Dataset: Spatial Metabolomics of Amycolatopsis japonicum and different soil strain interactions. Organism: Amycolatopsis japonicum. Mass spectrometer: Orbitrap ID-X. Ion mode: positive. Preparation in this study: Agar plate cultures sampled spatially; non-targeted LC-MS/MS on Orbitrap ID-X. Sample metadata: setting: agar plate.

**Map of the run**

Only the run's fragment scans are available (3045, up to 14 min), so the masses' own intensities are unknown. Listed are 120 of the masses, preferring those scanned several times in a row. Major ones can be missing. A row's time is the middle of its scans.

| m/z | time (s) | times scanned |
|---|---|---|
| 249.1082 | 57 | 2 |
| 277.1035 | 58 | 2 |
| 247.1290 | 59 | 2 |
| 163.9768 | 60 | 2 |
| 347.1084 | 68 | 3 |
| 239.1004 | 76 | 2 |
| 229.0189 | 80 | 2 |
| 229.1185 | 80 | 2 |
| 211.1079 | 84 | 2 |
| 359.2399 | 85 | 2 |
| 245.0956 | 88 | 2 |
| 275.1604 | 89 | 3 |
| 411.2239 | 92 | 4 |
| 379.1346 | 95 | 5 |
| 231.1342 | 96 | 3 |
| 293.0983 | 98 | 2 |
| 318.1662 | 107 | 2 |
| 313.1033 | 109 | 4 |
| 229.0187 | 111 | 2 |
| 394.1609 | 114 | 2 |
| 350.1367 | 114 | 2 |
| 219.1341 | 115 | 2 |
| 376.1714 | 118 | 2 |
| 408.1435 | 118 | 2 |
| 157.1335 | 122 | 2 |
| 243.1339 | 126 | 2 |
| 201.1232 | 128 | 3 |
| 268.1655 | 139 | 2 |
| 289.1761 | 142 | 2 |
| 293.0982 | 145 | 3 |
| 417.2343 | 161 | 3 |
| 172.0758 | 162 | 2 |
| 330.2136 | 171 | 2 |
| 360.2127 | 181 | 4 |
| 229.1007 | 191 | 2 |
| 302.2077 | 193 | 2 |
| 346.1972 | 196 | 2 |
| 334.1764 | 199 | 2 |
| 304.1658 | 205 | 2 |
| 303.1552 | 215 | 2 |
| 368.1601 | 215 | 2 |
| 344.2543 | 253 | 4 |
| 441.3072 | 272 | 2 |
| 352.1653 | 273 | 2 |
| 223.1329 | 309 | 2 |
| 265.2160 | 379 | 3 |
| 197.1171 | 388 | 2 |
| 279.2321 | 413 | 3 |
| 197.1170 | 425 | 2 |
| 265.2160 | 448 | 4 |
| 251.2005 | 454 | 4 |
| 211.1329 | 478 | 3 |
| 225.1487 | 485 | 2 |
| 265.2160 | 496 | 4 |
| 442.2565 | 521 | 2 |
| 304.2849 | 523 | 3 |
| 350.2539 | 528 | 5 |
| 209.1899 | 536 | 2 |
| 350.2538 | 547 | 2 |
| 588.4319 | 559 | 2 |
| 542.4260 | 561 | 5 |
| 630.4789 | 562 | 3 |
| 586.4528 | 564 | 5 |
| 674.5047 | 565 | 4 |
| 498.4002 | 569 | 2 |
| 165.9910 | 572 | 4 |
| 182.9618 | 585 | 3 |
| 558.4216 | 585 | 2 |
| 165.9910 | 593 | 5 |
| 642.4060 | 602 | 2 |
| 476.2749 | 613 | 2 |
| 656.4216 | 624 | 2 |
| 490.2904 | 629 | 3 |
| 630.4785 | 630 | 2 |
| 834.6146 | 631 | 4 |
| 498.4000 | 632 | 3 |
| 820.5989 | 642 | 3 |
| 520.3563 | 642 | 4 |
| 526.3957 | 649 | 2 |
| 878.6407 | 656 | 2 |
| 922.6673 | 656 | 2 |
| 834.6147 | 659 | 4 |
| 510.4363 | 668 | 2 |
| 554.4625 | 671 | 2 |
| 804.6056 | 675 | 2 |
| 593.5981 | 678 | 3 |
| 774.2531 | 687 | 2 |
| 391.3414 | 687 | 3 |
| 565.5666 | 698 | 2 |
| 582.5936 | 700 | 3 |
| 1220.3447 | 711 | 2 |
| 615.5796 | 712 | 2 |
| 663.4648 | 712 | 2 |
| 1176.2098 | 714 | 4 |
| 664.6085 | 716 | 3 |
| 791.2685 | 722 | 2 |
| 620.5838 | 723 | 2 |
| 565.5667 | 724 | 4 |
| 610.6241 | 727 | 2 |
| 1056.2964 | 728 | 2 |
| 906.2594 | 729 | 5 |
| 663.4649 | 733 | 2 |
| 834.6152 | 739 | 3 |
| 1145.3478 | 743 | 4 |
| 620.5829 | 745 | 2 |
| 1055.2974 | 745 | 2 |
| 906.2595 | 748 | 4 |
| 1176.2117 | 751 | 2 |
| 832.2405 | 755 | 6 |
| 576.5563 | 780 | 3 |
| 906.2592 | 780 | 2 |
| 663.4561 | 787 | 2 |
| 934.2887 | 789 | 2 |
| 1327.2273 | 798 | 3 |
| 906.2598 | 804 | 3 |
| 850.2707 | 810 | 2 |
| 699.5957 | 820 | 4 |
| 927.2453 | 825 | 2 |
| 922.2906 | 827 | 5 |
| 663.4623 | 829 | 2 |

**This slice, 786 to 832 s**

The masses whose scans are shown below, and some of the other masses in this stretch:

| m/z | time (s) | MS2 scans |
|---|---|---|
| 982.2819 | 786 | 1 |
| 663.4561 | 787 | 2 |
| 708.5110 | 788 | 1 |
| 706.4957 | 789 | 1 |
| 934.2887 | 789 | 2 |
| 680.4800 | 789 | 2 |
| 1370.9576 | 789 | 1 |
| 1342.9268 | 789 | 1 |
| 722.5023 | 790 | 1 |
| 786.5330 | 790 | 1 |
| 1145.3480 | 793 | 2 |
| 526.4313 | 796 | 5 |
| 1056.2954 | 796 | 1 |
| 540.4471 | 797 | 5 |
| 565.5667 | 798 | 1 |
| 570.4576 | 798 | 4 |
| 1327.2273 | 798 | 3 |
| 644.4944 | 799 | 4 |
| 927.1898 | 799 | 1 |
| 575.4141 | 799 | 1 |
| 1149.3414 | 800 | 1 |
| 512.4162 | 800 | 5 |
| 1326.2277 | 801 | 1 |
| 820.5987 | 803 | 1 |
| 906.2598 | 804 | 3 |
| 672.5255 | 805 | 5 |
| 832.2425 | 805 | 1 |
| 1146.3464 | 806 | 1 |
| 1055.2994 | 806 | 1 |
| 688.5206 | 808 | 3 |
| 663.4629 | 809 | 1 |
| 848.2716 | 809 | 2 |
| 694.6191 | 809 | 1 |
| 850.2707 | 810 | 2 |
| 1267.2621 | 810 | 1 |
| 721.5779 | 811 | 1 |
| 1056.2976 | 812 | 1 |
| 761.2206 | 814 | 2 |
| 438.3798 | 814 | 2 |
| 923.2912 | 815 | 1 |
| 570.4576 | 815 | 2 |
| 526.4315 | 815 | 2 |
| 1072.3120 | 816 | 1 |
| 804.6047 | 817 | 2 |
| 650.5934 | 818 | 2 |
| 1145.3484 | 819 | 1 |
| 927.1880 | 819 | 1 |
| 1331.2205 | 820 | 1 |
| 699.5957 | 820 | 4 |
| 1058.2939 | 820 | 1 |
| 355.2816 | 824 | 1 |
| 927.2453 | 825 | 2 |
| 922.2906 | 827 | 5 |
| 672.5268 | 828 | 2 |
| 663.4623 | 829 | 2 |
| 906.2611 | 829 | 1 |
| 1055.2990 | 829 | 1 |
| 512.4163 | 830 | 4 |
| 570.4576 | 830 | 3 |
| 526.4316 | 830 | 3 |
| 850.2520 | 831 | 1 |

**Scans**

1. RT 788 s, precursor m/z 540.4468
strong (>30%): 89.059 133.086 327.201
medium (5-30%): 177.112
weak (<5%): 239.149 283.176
[M+NH4]+ of C28H58O8; a weak lead is CCCCCCCCCCCCCCOCCOCCOCCOCCOCCOCCOCCO or something close to it.
Peak assignments: 239.149 C10H23O6+; 283.176 C12H27O7+; 327.201 C14H31O8+

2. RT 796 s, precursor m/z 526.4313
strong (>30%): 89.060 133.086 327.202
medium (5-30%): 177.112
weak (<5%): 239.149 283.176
Likely formula C27H56O8 ([M+NH4]+, ion C27H60NO8+).
Peak assignments: 239.149 C10H23O6+; 327.202 C14H31O8+
Candidates for C27H56O8 [M+NH4]+, with the chance of each: CCCCCCCCCCCCCOCCOCCOCCOCCOCCOCCOCCO (19%); CCCCCCCCCCCC(C)OCCOCCOCCOCCOCCOCCOCCO (in silico) (10%); not listed (71%)

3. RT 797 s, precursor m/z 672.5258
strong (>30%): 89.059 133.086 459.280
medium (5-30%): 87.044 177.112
Likely formula C34H70O11 ([M+NH4]+, ion C34H74NO11+).
Peak assignments: 87.044 C4H7O2+; 89.059 C4H9O2+; 133.086 C6H13O3+; 177.112 C8H17O4+; 459.280 C20H43O11+
Candidates for C34H70O11 [M+NH4]+, with the chance of each: CCCCCCCCCCCCCCOCCOCCOCCOCCOCCOCCOCCOCCOCCOCCO (28%); CCCCCCCCCCCCC(C)OCCOCCOCCOCCOCCOCCOCCOCCOCCOCCO (in silico) (5%); not listed (67%)

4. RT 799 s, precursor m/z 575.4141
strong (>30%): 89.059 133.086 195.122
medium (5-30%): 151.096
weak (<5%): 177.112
Likely formula C29H60O9 ([M+Na]+, ion C29H60NaO9+). Another ion of the same compound would help confirm this.
Peak assignments: 89.059 C4H9O2+; 133.086 C6H13O3+; 151.096 C6H15O4+; 177.112 C8H17O4+; 195.122 C8H19O5+

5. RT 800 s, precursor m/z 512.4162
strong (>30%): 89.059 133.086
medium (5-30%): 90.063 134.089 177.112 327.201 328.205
Likely formula C26H54O8 ([M+NH4]+, ion C26H58NO8+).
Peak assignments: 89.059 C4H9O2+; 133.086 C6H13O3+; 177.112 C8H17O4+; 327.201 C14H31O8+

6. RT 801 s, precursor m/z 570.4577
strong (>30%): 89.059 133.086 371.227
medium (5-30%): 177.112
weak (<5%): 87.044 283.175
Likely formula C29H60O9 ([M+NH4]+, ion C29H64NO9+). Class: Organooxygen compounds.
Peak assignments: 87.044 C4H7O2+; 89.059 C4H9O2+; 133.086 C6H13O3+; 177.112 C8H17O4+; 283.175 C12H27O7+; 371.227 C16H35O9+
Candidates for C29H60O9 [M+NH4]+, with the chance of each: CCCCCCCCCCCC(C)OCCOCCOCCOCCOCCOCCOCCOCCO (26%); CCCCCCCCCCCCCOCCOCCOCCOCCOCCOCCOCCOCCO (14%); CCCCCCCCCCC(CC)OCCOCCOCCOCCOCCOCCOCCOCCO (in silico) (4%); CCCCCCC(CCCCCC)OCCOCCOCCOCCOCCOCCOCCOCCO (in silico) (3%); not listed (53%)

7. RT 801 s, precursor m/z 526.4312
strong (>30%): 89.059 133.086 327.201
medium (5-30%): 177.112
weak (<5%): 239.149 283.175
Likely formula C27H56O8 ([M+NH4]+, ion C27H60NO8+).
Peak assignments: 239.149 C10H23O6+; 283.175 C12H27O7+; 327.201 C14H31O8+
Candidates for C27H56O8 [M+NH4]+, with the chance of each: CCCCCCCCCCCCCOCCOCCOCCOCCOCCOCCOCCO (19%); CCCCCCCCCCCC(C)OCCOCCOCCOCCOCCOCCOCCO (in silico) (10%); not listed (71%)

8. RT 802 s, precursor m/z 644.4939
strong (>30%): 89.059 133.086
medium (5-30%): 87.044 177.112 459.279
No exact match. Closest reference: Polidocanol, CCCCCCCCCCCCOCCOCCOCCOCCOCCOCCOCCOCCOCCO ([M+NH4]+ 600.4681), shifted by +44.0262 (+C2H4O). Formula C32H66O11, [M+NH4]+. The link is tentative.
Peak assignments: 87.044 C4H7O2+; 89.059 C4H9O2+; 133.086 C6H13O3+; 177.112 C8H17O4+; 459.279 C20H43O11+

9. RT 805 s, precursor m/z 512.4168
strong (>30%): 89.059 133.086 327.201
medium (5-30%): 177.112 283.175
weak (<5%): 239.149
Likely formula C26H54O8 ([M+NH4]+, ion C26H58NO8+). Class: Organooxygen compounds.
Peak assignments: 89.059 C4H9O2+; 133.086 C6H13O3+; 177.112 C8H17O4+; 239.149 C10H23O6+; 283.175 C12H27O7+; 327.201 C14H31O8+

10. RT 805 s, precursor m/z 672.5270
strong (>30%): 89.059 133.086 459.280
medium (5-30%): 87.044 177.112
Likely formula C34H70O11 ([M+NH4]+, ion C34H74NO11+). Class: Organooxygen compounds.
Peak assignments: 87.044 C4H7O2+; 89.059 C4H9O2+; 133.086 C6H13O3+; 177.112 C8H17O4+; 459.280 C20H43O11+
Candidates for C34H70O11 [M+NH4]+, with the chance of each: CCCCCCCCCCCCCCOCCOCCOCCOCCOCCOCCOCCOCCOCCOCCO (28%); CCCCCCCCCCCCC(C)OCCOCCOCCOCCOCCOCCOCCOCCOCCOCCO (in silico) (5%); not listed (67%)

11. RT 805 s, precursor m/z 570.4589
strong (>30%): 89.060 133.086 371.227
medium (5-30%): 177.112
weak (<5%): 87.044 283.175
Likely formula C29H60O9 ([M+NH4]+, ion C29H64NO9+).
Peak assignments: 87.044 C4H7O2+; 89.060 C4H9O2+; 133.086 C6H13O3+; 177.112 C8H17O4+; 283.175 C12H27O7+; 371.227 C16H35O9+
Candidates for C29H60O9 [M+NH4]+, with the chance of each: CCCCCCCCCCCC(C)OCCOCCOCCOCCOCCOCCOCCOCCO (26%); CCCCCCCCCCCCCOCCOCCOCCOCCOCCOCCOCCOCCO (14%); CCCCCCCCCCC(CC)OCCOCCOCCOCCOCCOCCOCCOCCO (in silico) (4%); CCCCCCC(CCCCCC)OCCOCCOCCOCCOCCOCCOCCOCCO (in silico) (3%); not listed (53%)

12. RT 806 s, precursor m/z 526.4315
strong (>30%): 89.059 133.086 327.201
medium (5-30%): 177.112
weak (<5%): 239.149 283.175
Likely formula C27H56O8 ([M+NH4]+, ion C27H60NO8+). Class: Organooxygen compounds.
Peak assignments: 239.149 C10H23O6+; 283.175 C12H27O7+; 327.201 C14H31O8+
Candidates for C27H56O8 [M+NH4]+, with the chance of each: CCCCCCCCCCCCCOCCOCCOCCOCCOCCOCCOCCO (19%); CCCCCCCCCCCC(C)OCCOCCOCCOCCOCCOCCOCCO (in silico) (10%); not listed (71%)

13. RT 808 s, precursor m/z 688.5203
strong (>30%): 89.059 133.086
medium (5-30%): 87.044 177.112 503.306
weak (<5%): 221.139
Level 3: related to the [M+NH4]+ ion of Polidocanol, CCCCCCCCCCCCOCCOCCOCCOCCOCCOCCOCCOCCOCCO, with +C4H8O2 (+88.0524 Da). So [M+NH4]+ of C34H70O12. The formula is firmer than the structure.
Peak assignments: 87.044 C4H7O2+; 89.059 C4H9O2+; 133.086 C6H13O3+; 177.112 C8H17O4+; 221.139 C10H21O5+; 503.306 C22H47O12+

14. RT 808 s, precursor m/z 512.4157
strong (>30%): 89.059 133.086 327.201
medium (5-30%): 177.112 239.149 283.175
Likely formula C26H54O8 ([M+NH4]+, ion C26H58NO8+).
Peak assignments: 89.059 C4H9O2+; 133.086 C6H13O3+; 177.112 C8H17O4+; 239.149 C10H23O6+; 283.175 C12H27O7+; 327.201 C14H31O8+

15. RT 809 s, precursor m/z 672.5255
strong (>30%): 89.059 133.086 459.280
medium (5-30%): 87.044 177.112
Likely formula C34H70O11 ([M+NH4]+, ion C34H74NO11+).
Peak assignments: 87.044 C4H7O2+; 89.059 C4H9O2+; 133.086 C6H13O3+; 177.112 C8H17O4+; 459.280 C20H43O11+
Candidates for C34H70O11 [M+NH4]+, with the chance of each: CCCCCCCCCCCCCCOCCOCCOCCOCCOCCOCCOCCOCCOCCOCCO (28%); CCCCCCCCCCCCC(C)OCCOCCOCCOCCOCCOCCOCCOCCOCCOCCO (in silico) (5%); not listed (67%)

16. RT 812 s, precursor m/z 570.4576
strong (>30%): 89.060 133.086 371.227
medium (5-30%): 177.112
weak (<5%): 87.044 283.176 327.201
Likely formula C29H60O9 ([M+NH4]+, ion C29H64NO9+).
Peak assignments: 87.044 C4H7O2+; 89.060 C4H9O2+; 133.086 C6H13O3+; 177.112 C8H17O4+; 283.176 C12H27O7+; 327.201 C14H31O8+; 371.227 C16H35O9+
Candidates for C29H60O9 [M+NH4]+, with the chance of each: CCCCCCCCCCCC(C)OCCOCCOCCOCCOCCOCCOCCOCCO (26%); CCCCCCCCCCCCCOCCOCCOCCOCCOCCOCCOCCOCCO (14%); CCCCCCCCCCC(CC)OCCOCCOCCOCCOCCOCCOCCOCCO (in silico) (4%); CCCCCCC(CCCCCC)OCCOCCOCCOCCOCCOCCOCCOCCO (in silico) (3%); not listed (53%)

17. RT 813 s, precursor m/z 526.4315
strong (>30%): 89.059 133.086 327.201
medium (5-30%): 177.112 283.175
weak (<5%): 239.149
Likely formula C27H56O8 ([M+NH4]+, ion C27H60NO8+).
Peak assignments: 239.149 C10H23O6+; 283.175 C12H27O7+; 327.201 C14H31O8+
Candidates for C27H56O8 [M+NH4]+, with the chance of each: CCCCCCCCCCCCCOCCOCCOCCOCCOCCOCCOCCO (19%); CCCCCCCCCCCC(C)OCCOCCOCCOCCOCCOCCOCCO (in silico) (10%); not listed (71%)

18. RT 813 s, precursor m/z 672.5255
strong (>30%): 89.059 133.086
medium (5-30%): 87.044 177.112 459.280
Likely formula C34H70O11 ([M+NH4]+, ion C34H74NO11+).
Peak assignments: 87.044 C4H7O2+; 89.059 C4H9O2+; 133.086 C6H13O3+; 177.112 C8H17O4+; 459.280 C20H43O11+
Candidates for C34H70O11 [M+NH4]+, with the chance of each: CCCCCCCCCCCCCCOCCOCCOCCOCCOCCOCCOCCOCCOCCOCCO (28%); CCCCCCCCCCCCC(C)OCCOCCOCCOCCOCCOCCOCCOCCOCCOCCO (in silico) (5%); not listed (67%)

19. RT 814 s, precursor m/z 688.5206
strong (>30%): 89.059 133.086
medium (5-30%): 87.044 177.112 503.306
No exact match. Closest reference: Polidocanol, CCCCCCCCCCCCOCCOCCOCCOCCOCCOCCOCCOCCOCCO ([M+NH4]+ 600.4681), shifted by +88.0524 (+C4H8O2). Formula C34H70O12, [M+NH4]+. Treat the relationship as a lead only.
Peak assignments: 87.044 C4H7O2+; 89.059 C4H9O2+; 133.086 C6H13O3+; 177.112 C8H17O4+; 503.306 C22H47O12+

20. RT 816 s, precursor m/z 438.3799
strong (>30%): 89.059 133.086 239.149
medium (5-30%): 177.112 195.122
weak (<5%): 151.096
Likely formula C23H48O6 ([M+NH4]+, ion C23H52NO6+).
Peak assignments: 151.096 C6H15O4+; 195.122 C8H19O5+; 239.149 C10H23O6+
Candidates for C23H48O6 [M+NH4]+, with the chance of each: 2-[2-[2-[2-(2-tridecoxyethoxy)ethoxy]ethoxy]ethoxy]ethanol, CCCCCCCCCCCCCOCCOCCOCCOCCOCCO (13%); CCCCCCCCCCCC(C)OCCOCCOCCOCCOCCO (in silico) (8%); CCCCCCCC(CCCCC)OCCOCCOCCOCCOCCO (3%); not listed (76%)

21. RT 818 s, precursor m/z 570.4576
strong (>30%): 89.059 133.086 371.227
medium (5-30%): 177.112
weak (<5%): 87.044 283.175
Likely formula C29H60O9 ([M+NH4]+, ion C29H64NO9+).
Peak assignments: 87.044 C4H7O2+; 89.059 C4H9O2+; 133.086 C6H13O3+; 177.112 C8H17O4+; 283.175 C12H27O7+; 371.227 C16H35O9+
Candidates for C29H60O9 [M+NH4]+, with the chance of each: CCCCCCCCCCCC(C)OCCOCCOCCOCCOCCOCCOCCOCCO (26%); CCCCCCCCCCCCCOCCOCCOCCOCCOCCOCCOCCOCCO (14%); CCCCCCCCCCC(CC)OCCOCCOCCOCCOCCOCCOCCOCCO (in silico) (4%); CCCCCCC(CCCCCC)OCCOCCOCCOCCOCCOCCOCCOCCO (in silico) (3%); not listed (53%)

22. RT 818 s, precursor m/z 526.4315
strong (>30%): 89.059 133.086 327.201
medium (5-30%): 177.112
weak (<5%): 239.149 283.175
Likely formula C27H56O8 ([M+NH4]+, ion C27H60NO8+). Class: Organooxygen compounds.
Peak assignments: 239.149 C10H23O6+; 283.175 C12H27O7+; 327.201 C14H31O8+
Candidates for C27H56O8 [M+NH4]+, with the chance of each: CCCCCCCCCCCCCOCCOCCOCCOCCOCCOCCOCCO (19%); CCCCCCCCCCCC(C)OCCOCCOCCOCCOCCOCCOCCO (in silico) (10%); not listed (71%)

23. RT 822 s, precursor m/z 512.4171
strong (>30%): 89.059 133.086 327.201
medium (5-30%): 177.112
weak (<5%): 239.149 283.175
Likely formula C26H54O8 ([M+NH4]+, ion C26H58NO8+).
Peak assignments: 89.059 C4H9O2+; 133.086 C6H13O3+; 177.112 C8H17O4+; 239.149 C10H23O6+; 283.175 C12H27O7+; 327.201 C14H31O8+

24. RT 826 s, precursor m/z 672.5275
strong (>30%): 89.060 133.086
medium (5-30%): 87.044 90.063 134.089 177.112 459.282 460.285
Likely formula C34H70O11 ([M+NH4]+, ion C34H74NO11+).
Peak assignments: 87.044 C4H7O2+; 89.060 C4H9O2+; 133.086 C6H13O3+; 177.112 C8H17O4+
Candidates for C34H70O11 [M+NH4]+, with the chance of each: CCCCCCCCCCCCCCOCCOCCOCCOCCOCCOCCOCCOCCOCCOCCO (28%); CCCCCCCCCCCCC(C)OCCOCCOCCOCCOCCOCCOCCOCCOCCOCCO (in silico) (5%); not listed (67%)

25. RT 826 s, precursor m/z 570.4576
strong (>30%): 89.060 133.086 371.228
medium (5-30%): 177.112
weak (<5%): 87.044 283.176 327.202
Likely formula C29H60O9 ([M+NH4]+, ion C29H64NO9+).
Peak assignments: 87.044 C4H7O2+; 89.060 C4H9O2+; 133.086 C6H13O3+; 177.112 C8H17O4+; 327.202 C14H31O8+; 371.228 C16H35O9+
Candidates for C29H60O9 [M+NH4]+, with the chance of each: CCCCCCCCCCCC(C)OCCOCCOCCOCCOCCOCCOCCOCCO (26%); CCCCCCCCCCCCCOCCOCCOCCOCCOCCOCCOCCOCCO (14%); CCCCCCCCCCC(CC)OCCOCCOCCOCCOCCOCCOCCOCCO (in silico) (4%); CCCCCCC(CCCCCC)OCCOCCOCCOCCOCCOCCOCCOCCO (in silico) (3%); not listed (53%)

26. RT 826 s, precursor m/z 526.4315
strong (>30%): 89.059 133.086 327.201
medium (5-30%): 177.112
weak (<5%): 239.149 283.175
Likely formula C27H56O8 ([M+NH4]+, ion C27H60NO8+).
Peak assignments: 239.149 C10H23O6+; 283.175 C12H27O7+; 327.201 C14H31O8+
Candidates for C27H56O8 [M+NH4]+, with the chance of each: CCCCCCCCCCCCCOCCOCCOCCOCCOCCOCCOCCO (19%); CCCCCCCCCCCC(C)OCCOCCOCCOCCOCCOCCOCCO (in silico) (10%); not listed (71%)

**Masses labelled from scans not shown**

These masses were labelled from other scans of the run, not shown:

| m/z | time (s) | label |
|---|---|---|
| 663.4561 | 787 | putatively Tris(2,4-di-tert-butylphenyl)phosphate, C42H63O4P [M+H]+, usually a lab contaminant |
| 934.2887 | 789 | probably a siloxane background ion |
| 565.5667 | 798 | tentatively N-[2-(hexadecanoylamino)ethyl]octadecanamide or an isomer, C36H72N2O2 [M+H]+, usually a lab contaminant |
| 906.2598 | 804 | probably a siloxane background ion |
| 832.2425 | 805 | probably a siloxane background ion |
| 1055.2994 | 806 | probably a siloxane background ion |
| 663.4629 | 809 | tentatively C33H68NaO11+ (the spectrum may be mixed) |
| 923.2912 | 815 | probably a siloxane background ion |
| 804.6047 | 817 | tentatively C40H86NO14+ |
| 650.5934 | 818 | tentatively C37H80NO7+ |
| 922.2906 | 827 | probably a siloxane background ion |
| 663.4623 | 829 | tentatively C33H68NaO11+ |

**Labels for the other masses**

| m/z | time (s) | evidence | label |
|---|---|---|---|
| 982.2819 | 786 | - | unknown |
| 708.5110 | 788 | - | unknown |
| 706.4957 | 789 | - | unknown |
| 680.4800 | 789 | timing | probably [M+NH4]+ of the molecule that gives 663.4561 (putatively Tris(2,4-di-tert-butylphenyl)phosphate), usually a lab contaminant |
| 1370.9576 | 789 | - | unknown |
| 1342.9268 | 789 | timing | probably [2M+NH4]+ of the molecule that gives 663.4561 (putatively Tris(2,4-di-tert-butylphenyl)phosphate), usually a lab contaminant |
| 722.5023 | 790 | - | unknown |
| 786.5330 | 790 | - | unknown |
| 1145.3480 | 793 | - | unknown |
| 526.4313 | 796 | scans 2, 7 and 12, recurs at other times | probably C27H56O8 [M+NH4]+ (perhaps background, or a peak's tail) |
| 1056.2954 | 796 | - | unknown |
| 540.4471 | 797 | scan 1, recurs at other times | tentatively CCCCCCCCCCCCCCOCCOCCOCCOCCOCCOCCOCCO or an isomer, C28H58O8 [M+NH4]+, usually a lab contaminant (perhaps background, or a peak's tail) |
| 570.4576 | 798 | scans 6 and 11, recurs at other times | probably C29H60O9 [M+NH4]+ (perhaps background, or a peak's tail) |
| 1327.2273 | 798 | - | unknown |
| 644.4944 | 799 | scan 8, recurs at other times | probably C32H66O11 [M+NH4]+ (perhaps background, or a peak's tail) |
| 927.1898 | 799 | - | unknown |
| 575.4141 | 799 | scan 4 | probably C29H60O9 [M+Na]+ |
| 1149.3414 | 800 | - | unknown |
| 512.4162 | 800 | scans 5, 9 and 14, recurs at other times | probably C26H54O8 [M+NH4]+ (perhaps background, or a peak's tail) |
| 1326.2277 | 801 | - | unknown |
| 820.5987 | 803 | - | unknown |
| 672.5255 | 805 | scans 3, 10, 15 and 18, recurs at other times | probably C34H70O11 [M+NH4]+ (perhaps background, or a peak's tail) |
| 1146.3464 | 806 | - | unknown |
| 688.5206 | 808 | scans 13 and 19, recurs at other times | probably C34H70O12 [M+NH4]+ (perhaps background, or a peak's tail) |
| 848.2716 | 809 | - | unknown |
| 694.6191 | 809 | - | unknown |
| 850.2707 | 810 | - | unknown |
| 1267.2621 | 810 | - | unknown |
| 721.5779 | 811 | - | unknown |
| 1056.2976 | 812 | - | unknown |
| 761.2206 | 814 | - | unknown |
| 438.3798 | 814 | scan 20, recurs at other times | probably C23H48O6 [M+NH4]+ (perhaps background, or a peak's tail) |
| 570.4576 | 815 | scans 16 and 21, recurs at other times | probably C29H60O9 [M+NH4]+ (perhaps background, or a peak's tail) |
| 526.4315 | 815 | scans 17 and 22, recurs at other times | probably C27H56O8 [M+NH4]+ (perhaps background, or a peak's tail) |
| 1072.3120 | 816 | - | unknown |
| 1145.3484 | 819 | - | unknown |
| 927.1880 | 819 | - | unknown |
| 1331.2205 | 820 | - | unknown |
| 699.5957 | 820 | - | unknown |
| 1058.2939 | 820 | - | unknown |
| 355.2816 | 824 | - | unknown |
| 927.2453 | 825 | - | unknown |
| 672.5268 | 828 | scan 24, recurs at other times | probably C34H70O11 [M+NH4]+ (perhaps background, or a peak's tail) |
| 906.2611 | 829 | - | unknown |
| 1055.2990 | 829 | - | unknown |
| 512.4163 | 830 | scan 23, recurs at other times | probably C26H54O8 [M+NH4]+ (perhaps background, or a peak's tail) |
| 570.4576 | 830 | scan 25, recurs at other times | probably C29H60O9 [M+NH4]+ (perhaps background, or a peak's tail) |
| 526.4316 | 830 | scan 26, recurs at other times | probably C27H56O8 [M+NH4]+ (perhaps background, or a peak's tail) |
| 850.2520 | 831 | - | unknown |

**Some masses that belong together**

- At 787 s, 3 masses probably come from one molecule, putatively Tris(2,4-di-tert-butylphenyl)phosphate (C42H63O4P), usually a lab contaminant: 663.4561 [M+H]+, 680.4800 [M+NH4]+ and 1342.9268 [2M+NH4]+.